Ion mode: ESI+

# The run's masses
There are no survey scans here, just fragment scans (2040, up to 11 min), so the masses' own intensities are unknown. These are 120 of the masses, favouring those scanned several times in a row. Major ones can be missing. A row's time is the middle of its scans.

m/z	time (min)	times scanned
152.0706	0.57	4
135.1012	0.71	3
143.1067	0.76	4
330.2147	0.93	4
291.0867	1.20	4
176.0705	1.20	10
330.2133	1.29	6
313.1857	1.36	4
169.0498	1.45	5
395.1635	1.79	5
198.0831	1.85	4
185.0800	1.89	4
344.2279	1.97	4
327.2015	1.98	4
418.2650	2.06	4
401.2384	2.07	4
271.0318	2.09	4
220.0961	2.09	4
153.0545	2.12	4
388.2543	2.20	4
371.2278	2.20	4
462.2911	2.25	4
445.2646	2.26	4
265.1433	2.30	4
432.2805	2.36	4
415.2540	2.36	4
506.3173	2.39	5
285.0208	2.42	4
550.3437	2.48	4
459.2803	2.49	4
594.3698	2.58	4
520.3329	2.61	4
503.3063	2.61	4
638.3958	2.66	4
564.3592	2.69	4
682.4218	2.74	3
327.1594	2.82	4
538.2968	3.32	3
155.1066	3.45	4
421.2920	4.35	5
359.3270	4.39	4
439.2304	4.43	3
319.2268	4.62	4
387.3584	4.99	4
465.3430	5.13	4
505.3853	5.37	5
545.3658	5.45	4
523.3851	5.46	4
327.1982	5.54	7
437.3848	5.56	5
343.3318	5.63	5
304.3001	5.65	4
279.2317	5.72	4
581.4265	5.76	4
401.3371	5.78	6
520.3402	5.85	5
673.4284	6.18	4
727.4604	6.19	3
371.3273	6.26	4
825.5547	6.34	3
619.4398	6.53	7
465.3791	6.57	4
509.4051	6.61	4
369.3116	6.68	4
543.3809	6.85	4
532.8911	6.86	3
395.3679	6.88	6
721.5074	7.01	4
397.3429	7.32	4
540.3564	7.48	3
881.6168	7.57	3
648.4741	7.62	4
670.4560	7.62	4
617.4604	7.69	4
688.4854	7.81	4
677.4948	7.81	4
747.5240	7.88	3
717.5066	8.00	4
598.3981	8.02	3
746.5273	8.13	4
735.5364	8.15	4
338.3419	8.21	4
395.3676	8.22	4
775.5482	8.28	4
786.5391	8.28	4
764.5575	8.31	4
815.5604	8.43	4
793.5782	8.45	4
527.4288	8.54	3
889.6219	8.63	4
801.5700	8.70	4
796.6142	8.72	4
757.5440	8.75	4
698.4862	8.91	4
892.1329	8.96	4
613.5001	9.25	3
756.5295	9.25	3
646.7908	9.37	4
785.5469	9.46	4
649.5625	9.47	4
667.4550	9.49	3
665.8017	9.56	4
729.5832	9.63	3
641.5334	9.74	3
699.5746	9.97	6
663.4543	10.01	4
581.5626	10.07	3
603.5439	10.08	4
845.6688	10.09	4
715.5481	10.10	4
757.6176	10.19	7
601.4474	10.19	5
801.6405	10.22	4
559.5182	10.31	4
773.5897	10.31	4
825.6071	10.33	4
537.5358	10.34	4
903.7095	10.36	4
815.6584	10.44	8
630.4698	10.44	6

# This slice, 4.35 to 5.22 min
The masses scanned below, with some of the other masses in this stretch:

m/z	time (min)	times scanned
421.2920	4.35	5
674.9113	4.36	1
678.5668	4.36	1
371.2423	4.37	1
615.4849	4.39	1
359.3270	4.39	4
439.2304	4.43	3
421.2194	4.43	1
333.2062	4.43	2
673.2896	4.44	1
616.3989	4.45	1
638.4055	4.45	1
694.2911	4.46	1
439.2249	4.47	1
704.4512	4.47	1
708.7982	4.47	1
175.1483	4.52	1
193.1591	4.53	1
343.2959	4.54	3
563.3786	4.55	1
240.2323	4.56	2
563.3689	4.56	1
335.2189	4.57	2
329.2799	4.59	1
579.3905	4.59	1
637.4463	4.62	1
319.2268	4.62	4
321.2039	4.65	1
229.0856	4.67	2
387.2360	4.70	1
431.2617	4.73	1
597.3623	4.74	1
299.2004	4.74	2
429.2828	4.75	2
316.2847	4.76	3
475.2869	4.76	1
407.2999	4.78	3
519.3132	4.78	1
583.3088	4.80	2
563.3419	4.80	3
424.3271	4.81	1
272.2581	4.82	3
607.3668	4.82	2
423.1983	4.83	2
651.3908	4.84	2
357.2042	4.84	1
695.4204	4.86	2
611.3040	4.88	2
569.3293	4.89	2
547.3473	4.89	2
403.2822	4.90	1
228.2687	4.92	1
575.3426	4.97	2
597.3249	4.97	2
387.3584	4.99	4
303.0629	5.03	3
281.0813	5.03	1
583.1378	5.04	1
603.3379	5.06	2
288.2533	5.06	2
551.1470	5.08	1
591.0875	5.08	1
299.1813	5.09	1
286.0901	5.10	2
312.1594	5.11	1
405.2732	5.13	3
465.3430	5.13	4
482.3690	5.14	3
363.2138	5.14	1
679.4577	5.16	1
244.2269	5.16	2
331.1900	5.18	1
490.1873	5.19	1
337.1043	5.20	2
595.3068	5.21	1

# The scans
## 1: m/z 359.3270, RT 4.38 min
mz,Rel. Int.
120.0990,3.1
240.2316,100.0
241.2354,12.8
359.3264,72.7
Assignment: Likely CCCCCCCCCCCC(=O)NCCC[N+](C)(C)CC(O)CO or a close isomer (C20H43N2O3, [M]+). (p = 0.74).
Peaks:
- 240.2316 = C15H30NO+
- 359.3264 = C20H43N2O3+ precursor

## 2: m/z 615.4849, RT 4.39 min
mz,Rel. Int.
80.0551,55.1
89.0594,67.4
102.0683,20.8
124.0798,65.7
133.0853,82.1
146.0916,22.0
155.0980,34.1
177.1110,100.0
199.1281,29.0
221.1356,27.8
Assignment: Small ions: 146.0916 C5H12N3O2+, 89.0594 C4H9O2+. Possible markers: 89.0594 (polyethylene glycol unit). No formula scored well. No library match.

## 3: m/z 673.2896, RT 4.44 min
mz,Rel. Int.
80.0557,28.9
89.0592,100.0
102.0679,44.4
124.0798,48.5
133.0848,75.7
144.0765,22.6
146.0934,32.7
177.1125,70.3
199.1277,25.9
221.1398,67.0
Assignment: Small ions: 89.0592 C4H9O2+. Possible markers: 89.0592 (polyethylene glycol unit). No formula scored well. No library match.

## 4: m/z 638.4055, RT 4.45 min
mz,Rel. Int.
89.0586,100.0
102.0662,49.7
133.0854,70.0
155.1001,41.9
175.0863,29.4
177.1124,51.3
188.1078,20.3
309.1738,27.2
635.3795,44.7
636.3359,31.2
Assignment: Small ions: 89.0586 C4H9O2+. Possible markers: 89.0586 (polyethylene glycol unit). No formula scored well. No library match.

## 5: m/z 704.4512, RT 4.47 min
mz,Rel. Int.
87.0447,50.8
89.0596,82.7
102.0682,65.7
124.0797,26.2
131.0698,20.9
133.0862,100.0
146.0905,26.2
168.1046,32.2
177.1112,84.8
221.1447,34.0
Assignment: Small ions: 89.0596 C4H9O2+, 87.0447 C4H7O2+. Possible markers: 89.0596 (polyethylene glycol unit). No formula scored well. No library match.

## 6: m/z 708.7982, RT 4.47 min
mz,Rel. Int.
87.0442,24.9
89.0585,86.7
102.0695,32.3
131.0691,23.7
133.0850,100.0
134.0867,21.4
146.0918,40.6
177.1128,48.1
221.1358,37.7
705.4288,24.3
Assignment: Small ions: 146.0918 C5H12N3O2+, 87.0442 C4H7O2+. No formula scored well. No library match.

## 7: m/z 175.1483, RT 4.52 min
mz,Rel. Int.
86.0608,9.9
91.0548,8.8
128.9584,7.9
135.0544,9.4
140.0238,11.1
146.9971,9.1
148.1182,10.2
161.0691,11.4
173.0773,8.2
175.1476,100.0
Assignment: The ion is C13H19+. This scan alone may not settle the call.

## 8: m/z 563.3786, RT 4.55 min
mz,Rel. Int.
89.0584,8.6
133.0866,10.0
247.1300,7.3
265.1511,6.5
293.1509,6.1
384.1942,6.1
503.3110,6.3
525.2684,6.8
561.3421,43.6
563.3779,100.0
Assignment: The ion is C27H56NaO10+. This ion alone may not settle the call.

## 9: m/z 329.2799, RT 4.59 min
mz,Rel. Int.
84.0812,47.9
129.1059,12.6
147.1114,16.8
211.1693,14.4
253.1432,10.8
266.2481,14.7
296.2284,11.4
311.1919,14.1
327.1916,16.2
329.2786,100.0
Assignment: Tentative composition C18H37N2O3+.

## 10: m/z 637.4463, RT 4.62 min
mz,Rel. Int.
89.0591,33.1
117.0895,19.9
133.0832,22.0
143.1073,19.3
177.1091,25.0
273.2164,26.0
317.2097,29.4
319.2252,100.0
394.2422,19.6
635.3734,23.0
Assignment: Possibly a dimer of the ion at 319.2252. Small ions: 143.1073 C8H15O2+, 89.0591 C4H9O2+. Possible markers: 89.0591 (polyethylene glycol unit). No formula scored well. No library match.

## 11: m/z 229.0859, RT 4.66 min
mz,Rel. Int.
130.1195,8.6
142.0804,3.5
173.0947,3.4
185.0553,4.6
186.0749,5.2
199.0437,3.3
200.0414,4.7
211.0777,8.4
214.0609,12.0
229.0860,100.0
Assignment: The ion is C14H13O3+.

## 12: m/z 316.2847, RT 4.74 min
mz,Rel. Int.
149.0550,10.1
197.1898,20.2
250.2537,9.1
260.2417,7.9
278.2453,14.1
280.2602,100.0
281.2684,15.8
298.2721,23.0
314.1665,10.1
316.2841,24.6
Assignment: The ion is C18H38NO3+.

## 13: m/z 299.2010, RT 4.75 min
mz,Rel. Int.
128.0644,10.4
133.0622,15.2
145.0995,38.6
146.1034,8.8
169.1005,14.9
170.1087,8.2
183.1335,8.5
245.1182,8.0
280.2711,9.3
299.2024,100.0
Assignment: The ion is C20H27O2+.

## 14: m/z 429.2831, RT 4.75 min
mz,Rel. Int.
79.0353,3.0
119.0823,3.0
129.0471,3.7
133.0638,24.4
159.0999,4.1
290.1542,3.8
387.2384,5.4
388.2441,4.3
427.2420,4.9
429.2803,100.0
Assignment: Tentative composition C21H42NaO7+. This ion alone may not settle the call.

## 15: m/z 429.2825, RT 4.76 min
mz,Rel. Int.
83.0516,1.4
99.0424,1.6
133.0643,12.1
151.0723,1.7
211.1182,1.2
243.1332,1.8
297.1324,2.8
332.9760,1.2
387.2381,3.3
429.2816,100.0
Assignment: Tentative composition C21H42NaO7+. This ion alone may not settle the call. (p = 0.76).
Peaks:
- 99.0424 = C3H8NaO2+
- 133.0643 = C9H9O+
- 151.0723 = C7H12NaO2+
- 211.1182 = C8H19O6+
- 429.2816 = C21H42NaO7+ precursor

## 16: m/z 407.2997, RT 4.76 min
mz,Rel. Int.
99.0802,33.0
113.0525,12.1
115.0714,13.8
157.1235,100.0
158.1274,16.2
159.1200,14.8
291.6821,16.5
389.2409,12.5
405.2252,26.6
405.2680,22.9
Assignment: Tentative composition C21H43O7+.

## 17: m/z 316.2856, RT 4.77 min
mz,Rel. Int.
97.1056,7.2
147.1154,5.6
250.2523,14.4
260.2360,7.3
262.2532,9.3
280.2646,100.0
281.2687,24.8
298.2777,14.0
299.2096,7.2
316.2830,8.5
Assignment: The ion is C18H38NO3+. (p = 0.96).
Chance of each structure:
- FA 18:1+1O, CCCCCCCCC1OC1CCCCCCCC(=O)O as [M+NH4]+ 26%
- Prosopine, CC(O)CCCCCCCCCCC1CCC(O)C(CO)N1 as [M+H]+ 8%
- none of these 66%
Peaks:
- 250.2523 = C17H32N+
- 262.2532 = C18H32N+
- 280.2646 = C18H34NO+
- 316.2830 = C18H38NO3+ precursor

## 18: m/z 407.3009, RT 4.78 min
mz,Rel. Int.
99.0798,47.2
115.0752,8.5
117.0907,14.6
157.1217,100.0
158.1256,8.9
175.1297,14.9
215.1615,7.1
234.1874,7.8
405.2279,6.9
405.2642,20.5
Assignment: Tentative composition C21H43O7+. (p = 0.57).
Peaks:
- 99.0798 = C6H11O+
- 115.0752 = C6H11O2+
- 117.0907 = C6H13O2+
- 157.1217 = C9H17O2+

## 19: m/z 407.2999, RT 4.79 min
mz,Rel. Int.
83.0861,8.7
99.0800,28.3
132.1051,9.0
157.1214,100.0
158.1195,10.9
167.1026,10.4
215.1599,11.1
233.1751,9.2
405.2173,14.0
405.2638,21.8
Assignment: Tentative composition C21H43O7+. (p = 0.80).
Chance of each structure:
- C=CCOCC(C)OCC(C)OCC(C)OCC(C)OCC(C)OCC(C)O as [M+H]+ 21%
- PPG (7), CC(O)COC(C)COC(C)COC(C)COC(C)COC(C)COC(C)CO as [M+H-H2O]+ 18%
- CCC(C)(C)C(=O)OCC(C)OCC(C)OCC(C)OCC(C)OCC(C)O as [M+H]+ 8%
- C=C(C)OCC(C)OCC(C)OCC(C)OCC(C)OCC(C)OCC(C)O as [M+H]+ (in silico) 4%
- none of these 49%
Peaks:
- 83.0861 = C6H11+
- 99.0800 = C6H11O+
- 157.1214 = C9H17O2+
- 233.1751 = C12H25O4+

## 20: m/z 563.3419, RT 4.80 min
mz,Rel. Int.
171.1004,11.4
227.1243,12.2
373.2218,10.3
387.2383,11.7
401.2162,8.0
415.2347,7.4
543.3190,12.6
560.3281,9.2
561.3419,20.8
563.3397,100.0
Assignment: Tentative composition C26H52NaO11+. This ion alone may not settle the call.

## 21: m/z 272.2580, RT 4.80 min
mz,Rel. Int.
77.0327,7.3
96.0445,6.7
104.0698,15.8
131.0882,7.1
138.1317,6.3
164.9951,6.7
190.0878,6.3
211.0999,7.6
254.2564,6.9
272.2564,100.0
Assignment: Ion C16H34NO2+, likely [M+H]+ of C16H33NO2; structure open.

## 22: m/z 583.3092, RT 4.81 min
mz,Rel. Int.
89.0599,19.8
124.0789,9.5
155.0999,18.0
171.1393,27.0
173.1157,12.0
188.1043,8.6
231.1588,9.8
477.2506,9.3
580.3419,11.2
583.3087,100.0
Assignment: Tentative composition C28H48NaO11+. This ion alone may not settle the call.

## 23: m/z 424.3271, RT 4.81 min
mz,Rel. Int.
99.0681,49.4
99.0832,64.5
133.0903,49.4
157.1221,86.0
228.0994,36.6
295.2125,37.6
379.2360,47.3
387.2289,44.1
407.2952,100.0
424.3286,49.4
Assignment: Tentative composition C21H46NO7+. This ion alone may not settle the call.

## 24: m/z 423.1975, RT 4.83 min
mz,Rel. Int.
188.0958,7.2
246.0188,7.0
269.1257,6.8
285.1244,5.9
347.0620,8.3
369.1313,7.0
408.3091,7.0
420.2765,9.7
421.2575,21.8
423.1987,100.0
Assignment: Tentative composition C20H32NaO8+. This ion alone may not settle the call.

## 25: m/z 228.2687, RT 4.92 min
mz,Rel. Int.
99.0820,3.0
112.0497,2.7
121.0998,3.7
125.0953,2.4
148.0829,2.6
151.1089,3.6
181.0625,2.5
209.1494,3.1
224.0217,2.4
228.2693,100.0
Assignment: Tentative composition C15H34N+.

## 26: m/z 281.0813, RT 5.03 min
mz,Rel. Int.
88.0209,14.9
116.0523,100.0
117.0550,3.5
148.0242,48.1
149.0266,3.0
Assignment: Likely S-(diethylcarbamothioylsulfanyl) N,N-diethylcarbamothioate, CCN(CC)C(=O)SSC(=S)N(CC)CC (C10H20N2OS3, [M+H]+). (p = 0.72).
Chance of each structure for C10H20N2OS3 [M+H]+:
- S-(diethylcarbamothioylsulfanyl) N,N-diethylcarbamothioate, CCN(CC)C(=O)SSC(=S)N(CC)CC 72%
- none of these 28%
Peaks:
- 88.0209 = C3H6NS+
- 116.0523 = C5H10NS+
- 148.0242 = C5H10NS2+

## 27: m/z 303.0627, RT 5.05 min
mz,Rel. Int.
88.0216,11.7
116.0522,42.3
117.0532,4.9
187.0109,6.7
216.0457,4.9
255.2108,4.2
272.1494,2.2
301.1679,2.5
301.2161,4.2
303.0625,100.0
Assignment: Elutes with scan 26, and together they fit one molecule, C10H20N2OS3, as [M+H]+ there and [M+Na]+ here. Tentatively S-(diethylcarbamothioylsulfanyl) N,N-diethylcarbamothioate, CCN(CC)C(=O)SSC(=S)N(CC)CC (C10H20N2OS3, [M+Na]+). This ion alone may not settle the call. (p = 0.68).
Peaks:
- 88.0216 = C3H6NS+
- 116.0522 = C5H10NS+
- 303.0625 = C10H20N2NaOS3+ precursor

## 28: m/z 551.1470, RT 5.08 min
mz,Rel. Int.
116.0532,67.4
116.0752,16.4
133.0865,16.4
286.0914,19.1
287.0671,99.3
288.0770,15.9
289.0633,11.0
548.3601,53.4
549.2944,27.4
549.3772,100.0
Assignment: No formula scored well. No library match.

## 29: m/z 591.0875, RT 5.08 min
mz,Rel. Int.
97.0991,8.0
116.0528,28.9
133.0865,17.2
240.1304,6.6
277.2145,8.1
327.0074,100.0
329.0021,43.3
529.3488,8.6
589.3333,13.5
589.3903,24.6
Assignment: Tentative composition C25H25ClNaO13+. (p = 0.55).
Peaks:
- 329.0021 = C11H11ClNaO8+

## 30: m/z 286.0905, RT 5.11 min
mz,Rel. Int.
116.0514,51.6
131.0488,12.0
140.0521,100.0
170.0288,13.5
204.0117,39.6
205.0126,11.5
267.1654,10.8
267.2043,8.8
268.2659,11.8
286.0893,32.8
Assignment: No formula scored well. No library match.

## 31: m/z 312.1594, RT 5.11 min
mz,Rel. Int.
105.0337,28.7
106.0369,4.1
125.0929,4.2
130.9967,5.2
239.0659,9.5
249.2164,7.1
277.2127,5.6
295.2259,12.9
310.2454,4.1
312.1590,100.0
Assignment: The ion is C19H22NO3+.

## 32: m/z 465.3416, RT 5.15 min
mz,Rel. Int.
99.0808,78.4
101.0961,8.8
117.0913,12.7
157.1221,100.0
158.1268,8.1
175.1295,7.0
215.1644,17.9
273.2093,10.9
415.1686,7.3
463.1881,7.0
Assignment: Ion C24H49O8+, likely [M+H]+ of C24H48O8; structure open. (p = 0.74).
Chance of each structure:
- PPG (8), CC(O)COC(C)COC(C)COC(C)COC(C)COC(C)COC(C)COC(C)CO as [M+H-H2O]+ 14%
- CCC(C)(C)C(=O)OCC(C)OCC(C)OCC(C)OCC(C)OCC(C)OCC(C)O as [M+H]+ 4%
- none of these 82%
Peaks:
- 99.0808 = C6H11O+
- 101.0961 = C6H13O+
- 117.0913 = C6H13O2+
- 157.1221 = C9H17O2+
- 215.1644 = C12H23O3+

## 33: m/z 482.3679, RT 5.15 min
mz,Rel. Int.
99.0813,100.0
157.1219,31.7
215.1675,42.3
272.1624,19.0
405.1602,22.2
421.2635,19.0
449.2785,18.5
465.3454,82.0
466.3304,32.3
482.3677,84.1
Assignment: Appears at about the same time as scan 32, and together they fit one molecule, C24H48O8, as [M+H]+ there and [M+NH4]+ here. That would make the ion C24H52NO8+.

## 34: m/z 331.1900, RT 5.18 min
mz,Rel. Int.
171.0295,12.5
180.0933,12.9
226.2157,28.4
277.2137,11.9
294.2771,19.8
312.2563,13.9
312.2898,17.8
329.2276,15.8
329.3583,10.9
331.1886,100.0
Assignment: Tentative composition C18H28NaO4+. This scan alone may not settle the call. Some main peaks are unassigned, so the spectrum may be mixed.

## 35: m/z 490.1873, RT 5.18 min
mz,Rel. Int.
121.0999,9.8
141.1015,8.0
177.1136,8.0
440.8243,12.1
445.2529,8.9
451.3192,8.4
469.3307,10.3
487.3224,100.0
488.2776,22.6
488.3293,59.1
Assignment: No formula scored well. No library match.

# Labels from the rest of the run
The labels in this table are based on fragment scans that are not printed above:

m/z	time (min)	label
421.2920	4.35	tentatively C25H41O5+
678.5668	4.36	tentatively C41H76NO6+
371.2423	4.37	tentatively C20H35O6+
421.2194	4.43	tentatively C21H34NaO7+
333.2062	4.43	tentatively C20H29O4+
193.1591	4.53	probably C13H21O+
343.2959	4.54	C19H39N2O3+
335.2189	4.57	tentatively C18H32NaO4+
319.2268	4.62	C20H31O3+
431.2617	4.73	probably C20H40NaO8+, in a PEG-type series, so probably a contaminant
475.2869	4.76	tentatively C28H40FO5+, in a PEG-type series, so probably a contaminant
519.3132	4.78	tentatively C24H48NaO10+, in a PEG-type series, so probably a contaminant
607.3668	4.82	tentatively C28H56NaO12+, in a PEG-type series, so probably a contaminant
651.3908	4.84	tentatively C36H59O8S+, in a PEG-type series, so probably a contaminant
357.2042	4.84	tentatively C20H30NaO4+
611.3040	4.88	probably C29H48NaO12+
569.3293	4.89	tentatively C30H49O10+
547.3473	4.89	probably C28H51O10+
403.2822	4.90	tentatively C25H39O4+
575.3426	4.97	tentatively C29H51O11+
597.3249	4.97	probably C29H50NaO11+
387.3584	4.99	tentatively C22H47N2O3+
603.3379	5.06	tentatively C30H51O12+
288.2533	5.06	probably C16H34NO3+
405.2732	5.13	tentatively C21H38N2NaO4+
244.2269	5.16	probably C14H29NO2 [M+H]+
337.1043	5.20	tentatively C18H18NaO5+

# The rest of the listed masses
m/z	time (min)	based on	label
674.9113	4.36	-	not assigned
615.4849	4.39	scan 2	not assigned
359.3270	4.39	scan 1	likely CCCCCCCCCCCC(=O)NCCC[N+](C)(C)CC(O)CO or an isomer, C20H43N2O3 [M]+, usually a lab contaminant
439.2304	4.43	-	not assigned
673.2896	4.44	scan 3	not assigned
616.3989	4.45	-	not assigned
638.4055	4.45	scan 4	not assigned
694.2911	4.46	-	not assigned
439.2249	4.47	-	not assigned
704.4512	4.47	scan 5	not assigned
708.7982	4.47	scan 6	not assigned
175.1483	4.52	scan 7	probably C13H19+
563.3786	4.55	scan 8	probably C27H56NaO10+
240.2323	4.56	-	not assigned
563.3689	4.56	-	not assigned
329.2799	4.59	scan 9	tentatively C18H37N2O3+
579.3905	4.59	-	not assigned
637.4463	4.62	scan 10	not assigned
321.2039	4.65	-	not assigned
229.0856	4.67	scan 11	probably C14H13O3+
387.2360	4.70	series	likely a PEG-type polymer or detergent, in a series 44.026 Da apart in neutral mass
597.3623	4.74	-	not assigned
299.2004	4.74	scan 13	probably C20H27O2+
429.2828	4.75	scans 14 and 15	tentatively C21H42NaO7+
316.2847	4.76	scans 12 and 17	probably C18H38NO3+
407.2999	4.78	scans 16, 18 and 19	tentatively C21H43O7+
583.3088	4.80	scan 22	tentatively C28H48NaO11+
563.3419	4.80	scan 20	tentatively C26H52NaO11+, in a PEG-type series, so probably a contaminant
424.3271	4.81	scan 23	tentatively C21H46NO7+
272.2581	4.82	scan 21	probably C16H33NO2 [M+H]+
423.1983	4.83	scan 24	tentatively C20H32NaO8+
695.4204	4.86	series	likely a PEG-type polymer or detergent, in a series 44.026 Da apart in neutral mass
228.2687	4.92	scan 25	tentatively C15H34N+
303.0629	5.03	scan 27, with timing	probably [M+Na]+ of the molecule that gives 281.0813 (C10H20N2OS3), usually a lab contaminant
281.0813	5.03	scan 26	likely S-(diethylcarbamothioylsulfanyl) N,N-diethylcarbamothioate, C10H20N2OS3 [M+H]+, usually a lab contaminant
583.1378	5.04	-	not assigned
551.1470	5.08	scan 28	not assigned
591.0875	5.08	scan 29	tentatively C25H25ClNaO13+
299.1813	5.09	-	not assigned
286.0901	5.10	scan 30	not assigned
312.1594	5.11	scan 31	probably C19H22NO3+
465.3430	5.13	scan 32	probably C24H48O8 [M+H]+
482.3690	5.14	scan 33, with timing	probably [M+NH4]+ of the molecule that gives 465.3430 (C24H48O8)
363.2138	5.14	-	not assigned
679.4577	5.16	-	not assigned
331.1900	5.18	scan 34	tentatively C18H28NaO4+ (the spectrum may be mixed)
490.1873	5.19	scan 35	not assigned
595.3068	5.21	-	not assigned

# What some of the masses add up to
- At 5.03 min, 2 masses probably come from one molecule, likely S-(diethylcarbamothioylsulfanyl) N,N-diethylcarbamothioate (C10H20N2OS3), usually a lab contaminant: 281.0813 [M+H]+ and 303.0629 [M+Na]+.
- At 5.13 min, 2 masses probably come from one molecule, C24H48O8: 465.3430 [M+H]+ and 482.3690 [M+NH4]+.